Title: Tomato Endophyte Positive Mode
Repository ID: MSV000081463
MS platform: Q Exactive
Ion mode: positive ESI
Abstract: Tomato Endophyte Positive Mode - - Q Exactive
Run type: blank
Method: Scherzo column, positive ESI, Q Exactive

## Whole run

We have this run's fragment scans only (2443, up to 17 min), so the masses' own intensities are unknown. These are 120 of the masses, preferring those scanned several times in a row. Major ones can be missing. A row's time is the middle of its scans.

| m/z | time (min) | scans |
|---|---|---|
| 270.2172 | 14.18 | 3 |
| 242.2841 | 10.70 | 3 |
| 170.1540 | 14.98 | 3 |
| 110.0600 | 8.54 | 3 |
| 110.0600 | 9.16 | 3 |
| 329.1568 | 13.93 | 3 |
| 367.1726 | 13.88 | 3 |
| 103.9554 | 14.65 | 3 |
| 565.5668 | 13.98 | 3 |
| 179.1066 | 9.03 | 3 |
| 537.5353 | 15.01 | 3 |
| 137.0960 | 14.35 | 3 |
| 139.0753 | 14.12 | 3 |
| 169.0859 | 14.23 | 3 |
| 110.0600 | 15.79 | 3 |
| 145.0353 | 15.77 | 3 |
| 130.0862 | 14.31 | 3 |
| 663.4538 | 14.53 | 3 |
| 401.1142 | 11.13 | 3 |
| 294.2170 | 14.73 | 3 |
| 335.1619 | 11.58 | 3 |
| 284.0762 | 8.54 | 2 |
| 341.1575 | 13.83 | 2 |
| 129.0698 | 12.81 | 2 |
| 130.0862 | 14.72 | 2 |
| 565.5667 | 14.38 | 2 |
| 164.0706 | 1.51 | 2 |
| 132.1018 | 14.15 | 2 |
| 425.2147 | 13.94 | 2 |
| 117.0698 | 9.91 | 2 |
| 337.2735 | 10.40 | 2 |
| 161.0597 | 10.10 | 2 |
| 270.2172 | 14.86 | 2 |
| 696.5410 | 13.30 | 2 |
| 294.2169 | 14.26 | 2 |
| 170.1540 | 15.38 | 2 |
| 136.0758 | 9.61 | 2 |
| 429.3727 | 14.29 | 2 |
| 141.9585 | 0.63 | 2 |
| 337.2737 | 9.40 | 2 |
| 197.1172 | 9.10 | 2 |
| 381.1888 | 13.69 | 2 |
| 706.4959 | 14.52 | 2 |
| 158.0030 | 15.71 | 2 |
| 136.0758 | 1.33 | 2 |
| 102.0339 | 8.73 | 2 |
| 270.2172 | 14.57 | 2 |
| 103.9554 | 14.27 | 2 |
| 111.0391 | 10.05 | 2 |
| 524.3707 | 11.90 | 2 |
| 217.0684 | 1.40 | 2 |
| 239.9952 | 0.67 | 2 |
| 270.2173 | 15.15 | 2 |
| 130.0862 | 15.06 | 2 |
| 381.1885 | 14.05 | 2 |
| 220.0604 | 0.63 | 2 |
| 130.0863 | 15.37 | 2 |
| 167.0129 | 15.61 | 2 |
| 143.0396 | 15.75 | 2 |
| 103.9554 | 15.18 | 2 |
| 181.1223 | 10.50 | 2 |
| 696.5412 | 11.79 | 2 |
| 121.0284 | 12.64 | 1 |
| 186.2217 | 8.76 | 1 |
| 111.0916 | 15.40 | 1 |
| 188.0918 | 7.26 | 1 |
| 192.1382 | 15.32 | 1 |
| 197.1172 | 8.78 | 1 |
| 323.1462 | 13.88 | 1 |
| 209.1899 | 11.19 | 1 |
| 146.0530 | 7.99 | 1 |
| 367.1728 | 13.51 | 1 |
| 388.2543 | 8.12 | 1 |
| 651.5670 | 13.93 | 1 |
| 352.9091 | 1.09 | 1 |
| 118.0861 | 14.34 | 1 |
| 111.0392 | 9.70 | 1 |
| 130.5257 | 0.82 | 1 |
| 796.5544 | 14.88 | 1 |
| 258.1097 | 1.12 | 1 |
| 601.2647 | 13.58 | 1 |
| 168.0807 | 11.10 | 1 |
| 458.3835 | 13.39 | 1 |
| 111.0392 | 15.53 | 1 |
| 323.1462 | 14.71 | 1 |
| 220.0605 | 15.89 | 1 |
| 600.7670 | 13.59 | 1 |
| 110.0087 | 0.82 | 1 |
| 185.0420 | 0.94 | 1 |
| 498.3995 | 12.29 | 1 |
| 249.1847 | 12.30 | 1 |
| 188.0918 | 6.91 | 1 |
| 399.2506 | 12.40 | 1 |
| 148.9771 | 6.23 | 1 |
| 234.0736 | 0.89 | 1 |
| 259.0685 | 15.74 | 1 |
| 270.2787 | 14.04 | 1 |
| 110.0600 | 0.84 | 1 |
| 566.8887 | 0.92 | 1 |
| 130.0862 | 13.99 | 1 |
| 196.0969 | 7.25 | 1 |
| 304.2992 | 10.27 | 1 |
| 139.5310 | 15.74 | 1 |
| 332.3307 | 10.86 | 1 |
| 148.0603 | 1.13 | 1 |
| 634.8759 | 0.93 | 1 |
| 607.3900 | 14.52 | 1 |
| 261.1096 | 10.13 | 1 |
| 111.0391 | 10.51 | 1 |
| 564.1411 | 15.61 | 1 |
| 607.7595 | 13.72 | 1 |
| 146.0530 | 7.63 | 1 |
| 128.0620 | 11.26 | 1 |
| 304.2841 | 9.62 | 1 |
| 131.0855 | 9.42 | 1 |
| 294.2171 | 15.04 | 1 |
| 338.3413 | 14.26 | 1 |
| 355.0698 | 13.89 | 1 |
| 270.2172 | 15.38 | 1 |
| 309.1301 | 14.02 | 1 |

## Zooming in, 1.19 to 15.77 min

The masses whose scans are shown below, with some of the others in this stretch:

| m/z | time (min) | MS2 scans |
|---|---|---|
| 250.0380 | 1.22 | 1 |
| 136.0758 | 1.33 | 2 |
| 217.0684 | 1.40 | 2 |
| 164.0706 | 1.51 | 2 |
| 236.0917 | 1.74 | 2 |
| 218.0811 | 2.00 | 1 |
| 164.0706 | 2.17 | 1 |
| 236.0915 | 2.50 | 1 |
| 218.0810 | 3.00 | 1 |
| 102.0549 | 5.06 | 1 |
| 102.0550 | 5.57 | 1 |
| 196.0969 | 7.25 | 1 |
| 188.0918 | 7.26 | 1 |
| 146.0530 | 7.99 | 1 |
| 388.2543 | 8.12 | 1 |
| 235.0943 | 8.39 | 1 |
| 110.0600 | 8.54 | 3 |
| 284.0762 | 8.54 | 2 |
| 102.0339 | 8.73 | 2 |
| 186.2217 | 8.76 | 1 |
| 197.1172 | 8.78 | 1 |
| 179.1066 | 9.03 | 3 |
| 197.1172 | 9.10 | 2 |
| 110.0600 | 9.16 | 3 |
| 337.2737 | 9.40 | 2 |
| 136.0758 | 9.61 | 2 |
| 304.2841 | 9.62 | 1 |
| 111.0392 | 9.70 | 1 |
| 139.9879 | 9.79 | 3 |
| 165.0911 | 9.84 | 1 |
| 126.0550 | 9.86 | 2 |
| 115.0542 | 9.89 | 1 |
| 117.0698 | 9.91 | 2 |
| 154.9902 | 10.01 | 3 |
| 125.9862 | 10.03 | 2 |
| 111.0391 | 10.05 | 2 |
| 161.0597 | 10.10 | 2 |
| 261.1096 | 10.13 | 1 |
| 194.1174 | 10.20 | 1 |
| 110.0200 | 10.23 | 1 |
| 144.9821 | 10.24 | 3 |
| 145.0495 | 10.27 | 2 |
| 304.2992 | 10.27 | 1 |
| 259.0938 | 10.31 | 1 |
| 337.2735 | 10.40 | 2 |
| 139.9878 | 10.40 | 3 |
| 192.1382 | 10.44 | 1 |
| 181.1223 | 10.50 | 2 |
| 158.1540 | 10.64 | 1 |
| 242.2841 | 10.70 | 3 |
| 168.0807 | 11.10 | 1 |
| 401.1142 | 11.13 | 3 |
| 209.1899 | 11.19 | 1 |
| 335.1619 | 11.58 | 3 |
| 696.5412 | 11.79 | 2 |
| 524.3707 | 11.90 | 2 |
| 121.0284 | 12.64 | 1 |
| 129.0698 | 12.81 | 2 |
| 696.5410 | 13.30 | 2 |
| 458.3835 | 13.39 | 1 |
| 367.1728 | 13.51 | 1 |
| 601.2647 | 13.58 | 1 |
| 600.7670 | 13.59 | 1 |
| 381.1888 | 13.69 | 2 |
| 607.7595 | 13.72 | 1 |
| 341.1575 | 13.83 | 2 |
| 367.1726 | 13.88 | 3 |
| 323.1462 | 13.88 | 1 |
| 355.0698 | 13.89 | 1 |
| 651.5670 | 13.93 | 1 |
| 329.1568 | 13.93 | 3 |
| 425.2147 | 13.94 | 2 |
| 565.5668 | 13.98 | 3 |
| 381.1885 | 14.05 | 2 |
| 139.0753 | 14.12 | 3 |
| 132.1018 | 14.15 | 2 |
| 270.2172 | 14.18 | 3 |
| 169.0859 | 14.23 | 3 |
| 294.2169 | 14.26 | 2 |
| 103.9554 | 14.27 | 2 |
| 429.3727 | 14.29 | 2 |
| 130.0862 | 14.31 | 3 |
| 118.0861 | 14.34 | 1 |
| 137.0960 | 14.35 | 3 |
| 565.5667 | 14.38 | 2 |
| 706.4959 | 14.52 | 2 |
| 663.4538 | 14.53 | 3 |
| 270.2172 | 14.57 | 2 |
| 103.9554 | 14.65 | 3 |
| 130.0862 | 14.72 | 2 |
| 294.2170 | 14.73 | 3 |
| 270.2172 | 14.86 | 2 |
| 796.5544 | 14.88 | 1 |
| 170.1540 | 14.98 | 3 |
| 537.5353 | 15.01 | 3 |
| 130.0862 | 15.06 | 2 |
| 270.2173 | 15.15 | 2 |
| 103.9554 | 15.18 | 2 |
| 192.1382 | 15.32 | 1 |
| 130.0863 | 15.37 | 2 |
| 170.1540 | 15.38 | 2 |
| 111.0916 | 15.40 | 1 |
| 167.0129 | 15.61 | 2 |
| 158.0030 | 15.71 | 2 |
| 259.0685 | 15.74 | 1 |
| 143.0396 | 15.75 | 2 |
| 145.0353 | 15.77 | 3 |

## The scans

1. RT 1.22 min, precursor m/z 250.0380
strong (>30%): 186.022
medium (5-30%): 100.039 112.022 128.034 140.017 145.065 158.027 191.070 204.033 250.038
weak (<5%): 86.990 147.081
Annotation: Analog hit: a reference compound | O=C(O)CCC(NC(CS)C(=O)O)C(=O)O | [M+H]+ | delta -2.0157 | -H2. 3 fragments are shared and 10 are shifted. Formula C8H11NO6S, [M+H]+. The scaffold is a hypothesis.
Assigned peaks:
- 86.990: C3H3OS+
- 100.039: C4H6NO2+
- 112.022: C5H6NS+
- 128.034: C5H6NO3+
- 140.017: C6H6NOS+
- 158.027: C6H8NO2S+ (C2H4O4 lost)
- 186.022: C7H8NO3S+ (CH2O2 + H2O lost)
- 204.033: C7H10NO4S+ (CH2O2 lost)
- 250.038: precursor

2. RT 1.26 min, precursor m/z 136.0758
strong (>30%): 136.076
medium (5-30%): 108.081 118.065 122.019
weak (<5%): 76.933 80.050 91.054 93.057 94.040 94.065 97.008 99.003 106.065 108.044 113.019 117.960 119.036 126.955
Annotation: Composition C8H10NO+; not identified further.
Assigned peaks:
- 80.050: C5H6N+ (C3H4O lost)
- 91.054: C7H7+ (CH3NO lost)
- 94.065: C6H8N+ (C2H2O lost)
- 106.065: C7H8N+ (CH2O lost)
- 108.044: C6H6NO+ (C2H4 lost)
- 108.081: C7H10N+ (CO lost)
- 118.065: C8H8N+ (H2O lost)
- 136.076: precursor

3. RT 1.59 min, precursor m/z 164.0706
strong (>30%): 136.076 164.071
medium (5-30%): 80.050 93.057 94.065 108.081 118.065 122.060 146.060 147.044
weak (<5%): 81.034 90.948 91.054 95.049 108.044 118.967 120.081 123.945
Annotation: Composition C9H10NO2+; not identified further.
Assigned peaks:
- 80.050: C5H6N+ (C4H4O2 lost)
- 81.034: C5H5O+ (C4H5NO lost)
- 91.054: C7H7+ (C2H3NO2 lost)
- 93.057: C6H7N+•
- 94.065: C6H8N+ (C3H2O2 lost)
- 95.049: C6H7O+ (C3H3NO lost)
- 108.044: C6H6NO+ (C3H4O lost)
- 108.081: C7H10N+ (C2O2 lost)
- 118.065: C8H8N+ (CH2O2 lost)
- 120.081: C8H10N+ (CO2 lost)
- 122.060: C7H8NO+ (C2H2O lost)
- 136.076: C8H10NO+ (CO lost)
- 146.060: C9H8NO+ (H2O lost)
- 147.044: C9H7O2+ (NH3 lost)
- 164.071: precursor

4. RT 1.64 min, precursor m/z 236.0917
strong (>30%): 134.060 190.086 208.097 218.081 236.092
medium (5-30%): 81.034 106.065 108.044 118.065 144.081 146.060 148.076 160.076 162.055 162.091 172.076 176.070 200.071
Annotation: Composition C12H14NO4+; not identified further.
Assigned peaks:
- 81.034: C5H5O+
- 106.065: C7H8N+
- 108.044: C6H6NO+
- 118.065: C8H8N+
- 134.060: C8H8NO+
- 144.081: C10H10N+ (C2H4O4 lost)
- 146.060: C9H8NO+ (C3H6O3 lost)
- 148.076: C9H10NO+ (C3H4O3 lost)
- 160.076: C10H10NO+ (C2H4O3 lost)
- 162.055: C9H8NO2+ (C3H6O2 lost)
- 162.091: C10H12NO+ (C2H2O3 lost)
- 172.076: C11H10NO+ (CH2O2 + H2O lost)
- 176.070: C10H10NO2+ (C2H4O2 lost)
- 190.086: C11H12NO2+ (CH2O2 lost)
- 200.071: C12H10NO2+ (2 H2O lost)
- 208.097: C11H14NO3+ (CO lost)
- 218.081: C12H12NO3+ (H2O lost)
- 236.092: precursor

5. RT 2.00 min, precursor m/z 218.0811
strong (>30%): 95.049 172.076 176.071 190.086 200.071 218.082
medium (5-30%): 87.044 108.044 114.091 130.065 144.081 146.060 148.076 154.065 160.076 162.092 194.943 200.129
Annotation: Composition C12H12NO3+; not identified further.
Structure candidates, most likely first:
- O=Cc1ccc(CO)n1Cc1ccc(CO)o1 as [M+H-H2O]+ 19%
- 7-hydroxy-4,4a,6,7-tetrahydrophenoxazin-3-one, O=C1C=CC2=NC3=C(CC(O)C=C3)OC2C1 as [M+H]+ 3%
- none of these 78%
Assigned peaks:
- 87.044: C4H7O2+
- 95.049: C6H7O+
- 108.044: C6H6NO+
- 130.065: C9H8N+ (C3H4O3 lost)
- 144.081: C10H10N+ (C2H2O3 lost)
- 146.060: C9H8NO+ (C3H4O2 lost)
- 148.076: C9H10NO+ (C3H2O2 lost)
- 154.065: C11H8N+ (CH2O2 + H2O lost)
- 160.076: C10H10NO+ (C2H2O2 lost)
- 162.092: C10H12NO+ (C2O2 lost)
- 172.076: C11H10NO+ (CH2O2 lost)
- 176.071: C10H10NO2+ (C2H2O lost)
- 190.086: C11H12NO2+ (CO lost)
- 200.071: C12H10NO2+ (H2O lost)
- 218.082: precursor

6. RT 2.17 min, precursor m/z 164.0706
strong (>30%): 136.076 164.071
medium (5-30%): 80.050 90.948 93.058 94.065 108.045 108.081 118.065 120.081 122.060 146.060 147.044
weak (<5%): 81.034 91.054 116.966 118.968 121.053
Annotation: Composition C9H10NO2+; not identified further.
Assigned peaks:
- 80.050: C5H6N+ (C4H4O2 lost)
- 81.034: C5H5O+ (C4H5NO lost)
- 91.054: C7H7+ (C2H3NO2 lost)
- 93.058: C6H7N+•
- 94.065: C6H8N+ (C3H2O2 lost)
- 108.045: C6H6NO+ (C3H4O lost)
- 108.081: C7H10N+ (C2O2 lost)
- 118.065: C8H8N+ (CH2O2 lost)
- 120.081: C8H10N+ (CO2 lost)
- 122.060: C7H8NO+ (C2H2O lost)
- 136.076: C8H10NO+ (CO lost)
- 146.060: C9H8NO+ (H2O lost)
- 147.044: C9H7O2+ (NH3 lost)
- 164.071: precursor

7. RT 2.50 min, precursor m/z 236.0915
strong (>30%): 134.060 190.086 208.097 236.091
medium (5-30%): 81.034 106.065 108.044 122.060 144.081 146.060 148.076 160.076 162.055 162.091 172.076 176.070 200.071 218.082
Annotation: Composition C12H14NO4+; not identified further.
Assigned peaks:
- 81.034: C5H5O+
- 106.065: C7H8N+
- 108.044: C6H6NO+
- 122.060: C7H8NO+
- 134.060: C8H8NO+
- 144.081: C10H10N+ (C2H4O4 lost)
- 146.060: C9H8NO+ (C3H6O3 lost)
- 148.076: C9H10NO+ (C3H4O3 lost)
- 160.076: C10H10NO+ (C2H4O3 lost)
- 162.055: C9H8NO2+ (C3H6O2 lost)
- 162.091: C10H12NO+ (C2H2O3 lost)
- 172.076: C11H10NO+ (CH2O2 + H2O lost)
- 176.070: C10H10NO2+ (C2H4O2 lost)
- 190.086: C11H12NO2+ (CH2O2 lost)
- 200.071: C12H10NO2+ (2 H2O lost)
- 208.097: C11H14NO3+ (CO lost)
- 218.082: C12H12NO3+ (H2O lost)
- 236.091: precursor

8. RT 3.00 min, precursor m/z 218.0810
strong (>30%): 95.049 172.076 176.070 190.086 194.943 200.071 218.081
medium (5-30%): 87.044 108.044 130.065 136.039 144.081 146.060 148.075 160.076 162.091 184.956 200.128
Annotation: Composition C12H12NO3+; not identified further.
Structure candidates, most likely first:
- O=Cc1ccc(CO)n1Cc1ccc(CO)o1 as [M+H-H2O]+ 19%
- 7-hydroxy-4,4a,6,7-tetrahydrophenoxazin-3-one, O=C1C=CC2=NC3=C(CC(O)C=C3)OC2C1 as [M+H]+ 3%
- none of these 78%
Assigned peaks:
- 87.044: C4H7O2+
- 95.049: C6H7O+
- 108.044: C6H6NO+
- 130.065: C9H8N+ (C3H4O3 lost)
- 136.039: C7H6NO2+ (C5H6O lost)
- 144.081: C10H10N+ (C2H2O3 lost)
- 146.060: C9H8NO+ (C3H4O2 lost)
- 148.075: C9H10NO+ (C3H2O2 lost)
- 160.076: C10H10NO+ (C2H2O2 lost)
- 162.091: C10H12NO+ (C2O2 lost)
- 172.076: C11H10NO+ (CH2O2 lost)
- 176.070: C10H10NO2+ (C2H2O lost)
- 190.086: C11H12NO2+ (CO lost)
- 200.071: C12H10NO2+ (H2O lost)
- 218.081: precursor

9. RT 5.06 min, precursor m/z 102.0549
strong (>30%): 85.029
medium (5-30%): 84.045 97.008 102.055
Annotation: Composition C4H8NO2+; not identified further.
Assigned peaks:
- 84.045: C4H6NO+ (H2O lost)
- 85.029: C4H5O2+ (NH3 lost)
- 102.055: precursor

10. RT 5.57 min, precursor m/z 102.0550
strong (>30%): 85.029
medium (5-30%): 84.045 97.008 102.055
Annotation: Composition C4H8NO2+; not identified further.
Assigned peaks:
- 84.045: C4H6NO+ (H2O lost)
- 85.029: C4H5O2+ (NH3 lost)
- 102.055: precursor

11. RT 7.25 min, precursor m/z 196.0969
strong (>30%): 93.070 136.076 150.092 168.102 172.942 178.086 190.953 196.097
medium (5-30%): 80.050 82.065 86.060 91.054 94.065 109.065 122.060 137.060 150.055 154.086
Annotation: Composition C10H14NO3+; not identified further.
Structure candidates for C10H15NO4 [M+H-H2O]+, most likely first:
- 4-[[5-(hydroxymethyl)furan-2-yl]methylamino]butanoic acid, O=C(O)CCCNCc1ccc(CO)o1 12%
- none of these 88%
Assigned peaks:
- 80.050: C5H6N+
- 82.065: C5H8N+
- 86.060: C4H8NO+
- 91.054: C7H7+
- 93.070: C7H9+
- 94.065: C6H8N+
- 109.065: C7H9O+ (C3H5NO2 lost)
- 122.060: C7H8NO+ (C3H6O2 lost)
- 136.076: C8H10NO+ (C2H4O2 lost)
- 137.060: C8H9O2+ (C2H5NO lost)
- 150.055: C8H8NO2+ (C2H6O lost)
- 150.092: C9H12NO+ (CH2O2 lost)
- 154.086: C8H12NO2+ (C2H2O lost)
- 168.102: C9H14NO2+ (CO lost)
- 178.086: C10H12NO2+ (H2O lost)
- 196.097: precursor

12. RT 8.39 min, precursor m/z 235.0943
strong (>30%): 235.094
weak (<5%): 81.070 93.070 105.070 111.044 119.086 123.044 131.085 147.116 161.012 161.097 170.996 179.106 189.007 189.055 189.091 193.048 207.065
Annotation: Composition C11H16NaO4+; not identified further. Another ion of the same compound would help confirm this.
Assigned peaks:
- 81.070: C6H9+
- 93.070: C7H9+
- 105.070: C8H9+
- 111.044: C6H7O2+
- 119.086: C9H11+
- 123.044: C7H7O2+
- 131.085: C10H11+
- 161.097: C11H13O+
- 235.094: precursor

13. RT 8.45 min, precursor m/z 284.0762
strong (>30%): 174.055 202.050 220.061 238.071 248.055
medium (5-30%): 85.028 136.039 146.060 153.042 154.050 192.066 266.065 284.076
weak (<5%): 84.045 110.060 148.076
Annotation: C12H14NO7+; most likely C12H13NO7 as [M+H]+. No structure assigned.
Structure candidates for C12H13NO7 [M+H]+, most likely first:
- O=C(O)CCC(Nc1cc(C(=O)O)ccc1O)C(=O)O 21%
- O=C(O)CCC(Nc1c(O)cccc1C(=O)O)C(=O)O 4%
- none of these 75%
Assigned peaks:
- 84.045: C4H6NO+
- 85.028: C4H5O2+
- 110.060: C6H8NO+
- 136.039: C7H6NO2+
- 146.060: C9H8NO+
- 148.076: C9H10NO+
- 154.050: C7H8NO3+
- 174.055: C10H8NO2+
- 192.066: C10H10NO3+ (C2H4O4 lost)
- 202.050: C11H8NO3+
- 220.061: C11H10NO4+ (CH2O2 + H2O lost)
- 238.071: C11H12NO5+ (CH2O2 lost)
- 248.055: C12H10NO5+ (2 H2O lost)
- 266.065: C12H12NO6+ (H2O lost)
- 284.076: precursor

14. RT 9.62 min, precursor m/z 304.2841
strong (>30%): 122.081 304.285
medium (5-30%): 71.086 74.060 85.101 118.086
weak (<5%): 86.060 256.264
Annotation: C17H38NO3+; most likely C17H37NO3 as [M+H]+. No structure assigned.
Structure candidates for C17H37NO3 [M+H]+, most likely first:
- N,N-bis(2-hydroxyethyl)tridecan-1-amine oxide, CCCCCCCCCCCCC[N+]([O-])(CCO)CCO 51%
- CCCCCCCCCCCC(C)[N+]([O-])(CCO)CCO (in silico) 3%
- none of these 46%
Assigned peaks:
- 71.086: C5H11+
- 74.060: C3H8NO+
- 85.101: C6H13+
- 86.060: C4H8NO+
- 118.086: C5H12NO2+
- 122.081: C4H12NO3+
- 256.264: C16H34NO+ (CH4O2 lost)
- 304.285: precursor

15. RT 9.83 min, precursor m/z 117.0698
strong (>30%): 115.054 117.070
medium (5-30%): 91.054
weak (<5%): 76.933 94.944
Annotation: Composition C9H9+; not identified further.

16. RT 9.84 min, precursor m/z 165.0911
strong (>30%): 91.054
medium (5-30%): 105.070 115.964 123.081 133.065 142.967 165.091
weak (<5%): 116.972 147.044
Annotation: C10H13O2+; most likely C10H12O2 as [M+H]+. No structure assigned.
Structure candidates for C10H12O2 [M+H]+, most likely first:
- Methyl 3-phenylpropionate, COC(=O)CCc1ccccc1 27%
- none of these 73%
Assigned peaks:
- 91.054: C7H7+ (C3H6O2 lost)
- 105.070: C8H9+ (C2H4O2 lost)
- 123.081: C8H11O+ (C2H2O lost)
- 133.065: C9H9O+ (CH4O lost)
- 165.091: precursor

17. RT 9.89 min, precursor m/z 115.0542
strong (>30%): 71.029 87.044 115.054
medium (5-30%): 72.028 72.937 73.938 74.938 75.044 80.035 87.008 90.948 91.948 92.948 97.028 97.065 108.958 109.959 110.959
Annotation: No formula scored well. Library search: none.

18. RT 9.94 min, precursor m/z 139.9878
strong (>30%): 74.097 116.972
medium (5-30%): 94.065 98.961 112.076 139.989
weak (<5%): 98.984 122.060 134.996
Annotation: Likely inorganic or metal-containing ion.

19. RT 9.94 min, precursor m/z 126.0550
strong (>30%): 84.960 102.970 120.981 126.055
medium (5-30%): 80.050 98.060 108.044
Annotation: C6H8NO2+; most likely C6H7NO2 as [M+H]+. No structure assigned. Much of the strong signal is not assigned to this ion.

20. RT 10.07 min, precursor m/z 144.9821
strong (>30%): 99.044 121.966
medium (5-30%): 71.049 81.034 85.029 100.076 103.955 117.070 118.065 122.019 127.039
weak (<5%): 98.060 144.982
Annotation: Likely inorganic or metal-containing ion. A better scan would help confirm this.

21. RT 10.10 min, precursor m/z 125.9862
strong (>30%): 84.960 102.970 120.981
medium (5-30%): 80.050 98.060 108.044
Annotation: Reads as calcium adduct ion (CaC3H4NO2+).

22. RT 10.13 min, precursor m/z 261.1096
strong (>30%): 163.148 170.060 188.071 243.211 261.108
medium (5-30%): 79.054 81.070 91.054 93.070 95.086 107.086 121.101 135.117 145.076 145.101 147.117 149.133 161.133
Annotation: Composition C13H18NaO4+; not identified further. Another ion of the same compound would help confirm this.
Assigned peaks:
- 79.054: C6H7+
- 81.070: C6H9+
- 91.054: C7H7+
- 93.070: C7H9+
- 95.086: C7H11+
- 107.086: C8H11+
- 121.101: C9H13+
- 135.117: C10H15+
- 145.101: C11H13+
- 147.117: C11H15+
- 149.133: C11H17+
- 261.108: precursor

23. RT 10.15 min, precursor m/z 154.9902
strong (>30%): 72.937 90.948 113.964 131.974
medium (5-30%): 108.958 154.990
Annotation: Likely inorganic or metal-containing ion.

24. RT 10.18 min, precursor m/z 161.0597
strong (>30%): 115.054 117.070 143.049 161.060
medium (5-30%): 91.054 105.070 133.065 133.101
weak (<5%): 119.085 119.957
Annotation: C10H9O2+; most likely C10H8O2 as [M+H]+. No structure assigned.
Assigned peaks:
- 91.054: C7H7+ (C3H2O2 lost)
- 105.070: C8H9+ (C2O2 lost)
- 115.054: C9H7+ (CH2O2 lost)
- 117.070: C9H9+ (CO2 lost)
- 133.065: C9H9O+ (CO lost)
- 143.049: C10H7O+ (H2O lost)
- 161.060: precursor

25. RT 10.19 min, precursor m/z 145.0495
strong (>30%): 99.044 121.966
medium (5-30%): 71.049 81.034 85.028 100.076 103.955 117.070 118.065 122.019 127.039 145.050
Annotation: Composition C6H9O4+; not identified further.
Assigned peaks:
- 71.049: C4H7O+ (C2H2O3 lost)
- 81.034: C5H5O+ (CH2O2 + H2O lost)
- 85.028: C4H5O2+ (C2H4O2 lost)
- 99.044: C5H7O2+ (CH2O2 lost)
- 127.039: C6H7O3+ (H2O lost)
- 145.050: precursor

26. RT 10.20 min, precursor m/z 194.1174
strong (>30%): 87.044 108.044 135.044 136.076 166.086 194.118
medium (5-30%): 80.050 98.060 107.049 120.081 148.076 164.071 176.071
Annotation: C11H16NO2+; most likely C11H15NO2 as [M+H]+. No structure assigned.
Structure candidates, most likely first:
- isoproterenol, CC(C)NCC(O)c1ccc(O)c(O)c1 as [M+H-H2O]+ 5%
- 2-phenyl-2-(propylamino)acetic acid, CCCNC(C(=O)O)c1ccccc1 as [M+H]+ 5%
- 2-phenyl-2-(propan-2-ylamino)acetic acid, CC(C)NC(C(=O)O)c1ccccc1 as [M+H]+ 3%
- none of these 87%
Assigned peaks:
- 80.050: C5H6N+
- 87.044: C4H7O2+
- 98.060: C5H8NO+ (C6H8O lost)
- 107.049: C7H7O+ (C4H9NO lost)
- 108.044: C6H6NO+ (C5H10O lost)
- 120.081: C8H10N+ (C3H6O2 lost)
- 135.044: C8H7O2+ (C3H9N lost)
- 136.076: C8H10NO+ (C3H6O lost)
- 148.076: C9H10NO+ (C2H6O lost)
- 164.071: C9H10NO2+ (C2H6 lost)
- 166.086: C9H12NO2+ (C2H4 lost)
- 194.118: precursor

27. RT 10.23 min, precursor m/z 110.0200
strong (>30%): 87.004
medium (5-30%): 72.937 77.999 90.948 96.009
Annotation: Likely inorganic or metal-containing ion. A better scan would help confirm this.

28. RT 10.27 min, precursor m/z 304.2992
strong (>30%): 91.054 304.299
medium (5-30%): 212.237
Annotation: [M]+ of C21H38N: Benzododecinium, CCCCCCCCCCCC[N+](C)(C)Cc1ccccc1, or an isomer much like it. Likely class: Benzene and substituted derivatives.
Assigned peaks:
- 91.054: C7H7+
- 212.237: C14H30N+ (C7H8 lost)
- 304.299: precursor

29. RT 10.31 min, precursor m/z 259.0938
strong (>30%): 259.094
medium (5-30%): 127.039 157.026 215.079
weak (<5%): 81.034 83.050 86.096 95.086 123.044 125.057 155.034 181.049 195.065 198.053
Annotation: Best ion formula, uncertain: C13H16NaO4+. A better scan would help confirm this.
Assigned peaks:
- 81.034: C5H5O+
- 83.050: C5H7O+
- 95.086: C7H11+
- 123.044: C7H7O2+
- 125.057: C5H10NaO2+
- 127.039: C6H7O3+
- 155.034: C7H7O4+
- 157.026: C8H6NaO2+
- 181.049: C9H9O4+ (C4H7Na lost)
- 195.065: C10H11O4+ (C3H5Na lost)
- 259.094: precursor

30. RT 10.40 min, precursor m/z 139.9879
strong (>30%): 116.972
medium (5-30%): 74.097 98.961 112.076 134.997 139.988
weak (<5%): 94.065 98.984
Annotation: Likely inorganic or metal-containing ion.

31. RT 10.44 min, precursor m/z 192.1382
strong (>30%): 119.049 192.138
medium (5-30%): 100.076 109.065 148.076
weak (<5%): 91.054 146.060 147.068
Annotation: Neutral formula C12H17NO ([M+H]+); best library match DEET, SMILES CCN(CC)C(=O)c1cccc(C)c1.
Assigned peaks:
- 91.054: C7H7+ (piece *c1cccc(C)c1)
- 100.076: C5H10NO+ (piece *C(=O)N(CC)CC)
- 109.065: C7H9O+ (C5H9N lost)
- 119.049: C8H7O+ (piece *C(=O)c1cccc(C)c1)
- 192.138: precursor

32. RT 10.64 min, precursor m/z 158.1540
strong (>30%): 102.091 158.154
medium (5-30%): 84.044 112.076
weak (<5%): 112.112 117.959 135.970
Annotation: C9H20NO+; most likely C9H19NO as [M+H]+. No structure assigned.
Assigned peaks:
- 102.091: C5H12NO+ (C4H8 lost)
- 112.112: C7H14N+ (C2H6O lost)
- 158.154: precursor

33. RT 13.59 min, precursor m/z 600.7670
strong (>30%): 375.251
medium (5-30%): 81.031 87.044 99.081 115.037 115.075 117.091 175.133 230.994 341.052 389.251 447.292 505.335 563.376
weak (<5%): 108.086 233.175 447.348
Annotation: Small ions: 117.091 C6H13O2+, 115.075 C6H11O2+, 99.081 C6H11O+, 87.044 C4H7O2+. No formula scored well. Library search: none.

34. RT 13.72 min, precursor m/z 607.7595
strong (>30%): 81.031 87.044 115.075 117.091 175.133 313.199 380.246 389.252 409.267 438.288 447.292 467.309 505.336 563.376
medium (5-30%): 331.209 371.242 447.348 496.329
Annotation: Small ions: 117.091 C6H13O2+, 115.075 C6H11O2+, 87.044 C4H7O2+. No formula scored well. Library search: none.

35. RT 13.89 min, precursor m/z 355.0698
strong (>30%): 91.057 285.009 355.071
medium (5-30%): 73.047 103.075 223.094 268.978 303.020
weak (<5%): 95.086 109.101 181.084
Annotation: Likely siloxane background ion.

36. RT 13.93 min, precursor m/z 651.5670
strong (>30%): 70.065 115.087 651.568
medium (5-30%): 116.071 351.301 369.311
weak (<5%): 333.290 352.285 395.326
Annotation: Tentatively CCCCCCCCC=CCCCCCCCCCCCC(=O)OC(CCCCC)CCCCCC(=O)NC(CCCN)C(=O)O or a related isomer (C39H74N2O5, [M+H]+). Likely class: Carboxylic acids and derivatives.
Assigned peaks:
- 70.065: C4H8N+
- 115.087: C5H11N2O+
- 116.071: C5H10NO2+
- 333.290: C21H37N2O+
- 351.301: C21H39N2O2+
- 352.285: C21H38NO3+
- 369.311: C21H41N2O3+
- 651.568: precursor

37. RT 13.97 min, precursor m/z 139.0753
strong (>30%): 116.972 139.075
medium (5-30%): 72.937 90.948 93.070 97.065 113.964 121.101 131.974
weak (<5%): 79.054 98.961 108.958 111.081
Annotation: Composition C8H11O2+; not identified further. Much of the strong signal is not assigned to this ion.

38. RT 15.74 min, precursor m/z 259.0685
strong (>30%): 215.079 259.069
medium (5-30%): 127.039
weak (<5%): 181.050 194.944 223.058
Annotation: Neutral losses: CO2 to 215.079. Small ions: 127.039 C6H7O3+. No formula scored well. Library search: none.

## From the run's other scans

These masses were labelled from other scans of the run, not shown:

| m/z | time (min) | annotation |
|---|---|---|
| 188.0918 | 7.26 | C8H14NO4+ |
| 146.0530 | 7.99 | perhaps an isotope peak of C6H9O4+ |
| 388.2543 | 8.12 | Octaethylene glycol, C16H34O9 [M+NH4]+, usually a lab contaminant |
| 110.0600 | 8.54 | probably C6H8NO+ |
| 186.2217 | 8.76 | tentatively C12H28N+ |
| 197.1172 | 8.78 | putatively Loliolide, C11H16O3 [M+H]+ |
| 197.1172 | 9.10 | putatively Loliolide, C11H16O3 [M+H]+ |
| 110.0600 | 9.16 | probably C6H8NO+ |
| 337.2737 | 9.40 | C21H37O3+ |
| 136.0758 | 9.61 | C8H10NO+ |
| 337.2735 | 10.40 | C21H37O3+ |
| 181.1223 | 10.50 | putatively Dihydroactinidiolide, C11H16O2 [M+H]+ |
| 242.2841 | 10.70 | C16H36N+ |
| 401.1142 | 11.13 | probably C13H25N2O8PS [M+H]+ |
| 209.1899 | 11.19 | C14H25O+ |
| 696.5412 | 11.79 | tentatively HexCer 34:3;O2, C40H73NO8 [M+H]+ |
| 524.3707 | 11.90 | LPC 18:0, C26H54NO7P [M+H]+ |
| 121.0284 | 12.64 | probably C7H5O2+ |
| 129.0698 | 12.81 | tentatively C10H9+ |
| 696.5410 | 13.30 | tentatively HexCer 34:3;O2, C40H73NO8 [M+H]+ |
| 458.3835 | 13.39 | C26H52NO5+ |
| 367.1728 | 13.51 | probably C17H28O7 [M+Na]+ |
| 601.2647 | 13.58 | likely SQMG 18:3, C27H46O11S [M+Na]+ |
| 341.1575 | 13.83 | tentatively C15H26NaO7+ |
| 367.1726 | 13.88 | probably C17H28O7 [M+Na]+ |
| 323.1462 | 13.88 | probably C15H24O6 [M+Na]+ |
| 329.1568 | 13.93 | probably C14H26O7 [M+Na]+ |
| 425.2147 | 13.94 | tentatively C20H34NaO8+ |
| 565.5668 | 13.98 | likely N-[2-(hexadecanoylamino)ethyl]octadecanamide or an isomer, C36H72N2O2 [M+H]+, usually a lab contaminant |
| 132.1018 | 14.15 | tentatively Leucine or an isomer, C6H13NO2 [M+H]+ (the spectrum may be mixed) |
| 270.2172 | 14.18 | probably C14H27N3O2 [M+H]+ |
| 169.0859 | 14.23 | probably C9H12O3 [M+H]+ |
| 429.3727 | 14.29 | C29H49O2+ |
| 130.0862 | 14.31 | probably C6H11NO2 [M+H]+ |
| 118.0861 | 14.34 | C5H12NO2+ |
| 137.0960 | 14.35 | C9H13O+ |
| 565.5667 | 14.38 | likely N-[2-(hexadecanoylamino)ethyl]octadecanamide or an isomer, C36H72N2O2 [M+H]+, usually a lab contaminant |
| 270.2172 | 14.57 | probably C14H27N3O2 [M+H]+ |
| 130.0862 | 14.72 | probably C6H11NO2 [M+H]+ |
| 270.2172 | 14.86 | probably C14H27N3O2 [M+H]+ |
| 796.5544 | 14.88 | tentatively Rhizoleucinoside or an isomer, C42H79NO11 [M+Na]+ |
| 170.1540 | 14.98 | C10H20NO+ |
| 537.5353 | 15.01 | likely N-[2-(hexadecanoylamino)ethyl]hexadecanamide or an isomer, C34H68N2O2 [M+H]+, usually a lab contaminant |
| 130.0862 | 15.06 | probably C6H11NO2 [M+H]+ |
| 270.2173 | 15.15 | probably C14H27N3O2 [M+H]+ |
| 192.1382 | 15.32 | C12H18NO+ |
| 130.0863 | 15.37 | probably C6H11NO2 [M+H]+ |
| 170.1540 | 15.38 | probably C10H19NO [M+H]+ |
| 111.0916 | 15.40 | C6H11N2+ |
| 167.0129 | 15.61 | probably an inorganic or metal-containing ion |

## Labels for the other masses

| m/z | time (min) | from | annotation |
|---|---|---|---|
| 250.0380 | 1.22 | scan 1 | probably C8H11NO6S [M+H]+ |
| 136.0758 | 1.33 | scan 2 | C8H10NO+ |
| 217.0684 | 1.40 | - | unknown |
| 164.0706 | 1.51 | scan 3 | C9H10NO2+ |
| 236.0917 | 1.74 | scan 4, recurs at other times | C12H14NO4+ (perhaps background, or a peak's tail) |
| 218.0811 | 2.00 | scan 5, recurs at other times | C12H12NO3+ (perhaps background, or a peak's tail) |
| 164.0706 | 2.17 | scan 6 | C9H10NO2+ |
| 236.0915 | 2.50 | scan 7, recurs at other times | C12H14NO4+ (perhaps background, or a peak's tail) |
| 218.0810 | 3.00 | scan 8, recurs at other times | C12H12NO3+ (perhaps background, or a peak's tail) |
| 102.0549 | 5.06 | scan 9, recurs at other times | C4H8NO2+ (perhaps background, or a peak's tail) |
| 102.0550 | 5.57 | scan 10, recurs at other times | C4H8NO2+ (perhaps background, or a peak's tail) |
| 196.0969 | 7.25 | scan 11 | C10H14NO3+ |
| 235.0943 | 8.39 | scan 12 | probably C11H16NaO4+ |
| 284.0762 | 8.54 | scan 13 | probably C12H13NO7 [M+H]+ |
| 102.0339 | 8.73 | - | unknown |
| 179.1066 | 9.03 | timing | probably [M+H-H2O]+ of the molecule that gives 197.1172 (putatively Loliolide) |
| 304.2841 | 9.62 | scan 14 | probably C17H37NO3 [M+H]+ |
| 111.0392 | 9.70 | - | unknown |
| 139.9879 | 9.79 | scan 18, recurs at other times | probably an inorganic or metal-containing ion (perhaps background, or a peak's tail) |
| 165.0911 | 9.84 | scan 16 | probably C10H12O2 [M+H]+ |
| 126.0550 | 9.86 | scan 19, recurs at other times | probably C6H7NO2 [M+H]+ (the spectrum may be mixed) (perhaps background, or a peak's tail) |
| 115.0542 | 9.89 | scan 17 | unknown |
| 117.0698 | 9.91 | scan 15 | probably C9H9+ |
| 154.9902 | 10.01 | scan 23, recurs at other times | probably an inorganic or metal-containing ion (perhaps background, or a peak's tail) |
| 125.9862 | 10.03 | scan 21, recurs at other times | probably a calcium adduct ion (perhaps background, or a peak's tail) |
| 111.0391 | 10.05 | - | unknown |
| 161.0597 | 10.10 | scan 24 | probably C10H8O2 [M+H]+ |
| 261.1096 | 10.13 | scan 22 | probably C13H18NaO4+ |
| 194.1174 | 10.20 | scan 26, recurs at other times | probably C11H15NO2 [M+H]+ (perhaps background, or a peak's tail) |
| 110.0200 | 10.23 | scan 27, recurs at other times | probably an inorganic or metal-containing ion (perhaps background, or a peak's tail) |
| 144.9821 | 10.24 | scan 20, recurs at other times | probably an inorganic or metal-containing ion (perhaps background, or a peak's tail) |
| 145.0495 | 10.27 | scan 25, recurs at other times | C6H9O4+ (perhaps background, or a peak's tail) |
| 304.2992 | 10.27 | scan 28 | Benzododecinium or an isomer, C21H38N [M]+, usually a lab contaminant |
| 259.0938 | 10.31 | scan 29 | tentatively C13H16NaO4+ |
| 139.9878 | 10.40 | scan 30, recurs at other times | probably an inorganic or metal-containing ion (perhaps background, or a peak's tail) |
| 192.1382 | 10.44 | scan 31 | putatively DEET, C12H17NO [M+H]+ |
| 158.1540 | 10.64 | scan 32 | probably C9H19NO [M+H]+ |
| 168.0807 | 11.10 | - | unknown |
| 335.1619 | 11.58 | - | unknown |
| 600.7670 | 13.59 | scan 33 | unknown |
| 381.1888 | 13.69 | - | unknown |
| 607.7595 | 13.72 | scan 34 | unknown |
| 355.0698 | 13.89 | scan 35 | probably a siloxane background ion |
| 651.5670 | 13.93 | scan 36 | tentatively CCCCCCCCC=CCCCCCCCCCCCC(=O)OC(CCCCC)CCCCCC(=O)NC(CCCN)C(=O)O or an isomer, C39H74N2O5 [M+H]+ |
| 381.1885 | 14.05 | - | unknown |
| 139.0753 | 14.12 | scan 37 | probably C8H11O2+ (the spectrum may be mixed) |
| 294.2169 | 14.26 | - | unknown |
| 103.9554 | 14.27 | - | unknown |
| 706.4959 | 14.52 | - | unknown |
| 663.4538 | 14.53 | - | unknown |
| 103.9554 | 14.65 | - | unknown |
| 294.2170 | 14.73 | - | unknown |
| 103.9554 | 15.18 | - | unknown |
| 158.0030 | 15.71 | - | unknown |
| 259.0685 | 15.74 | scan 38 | unknown |
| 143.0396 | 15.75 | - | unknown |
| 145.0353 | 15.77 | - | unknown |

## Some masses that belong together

- At 9.10 min, 2 masses probably come from one molecule, putatively Loliolide (C11H16O3): 197.1172 [M+H]+ and 179.1066 [M+H-H2O]+.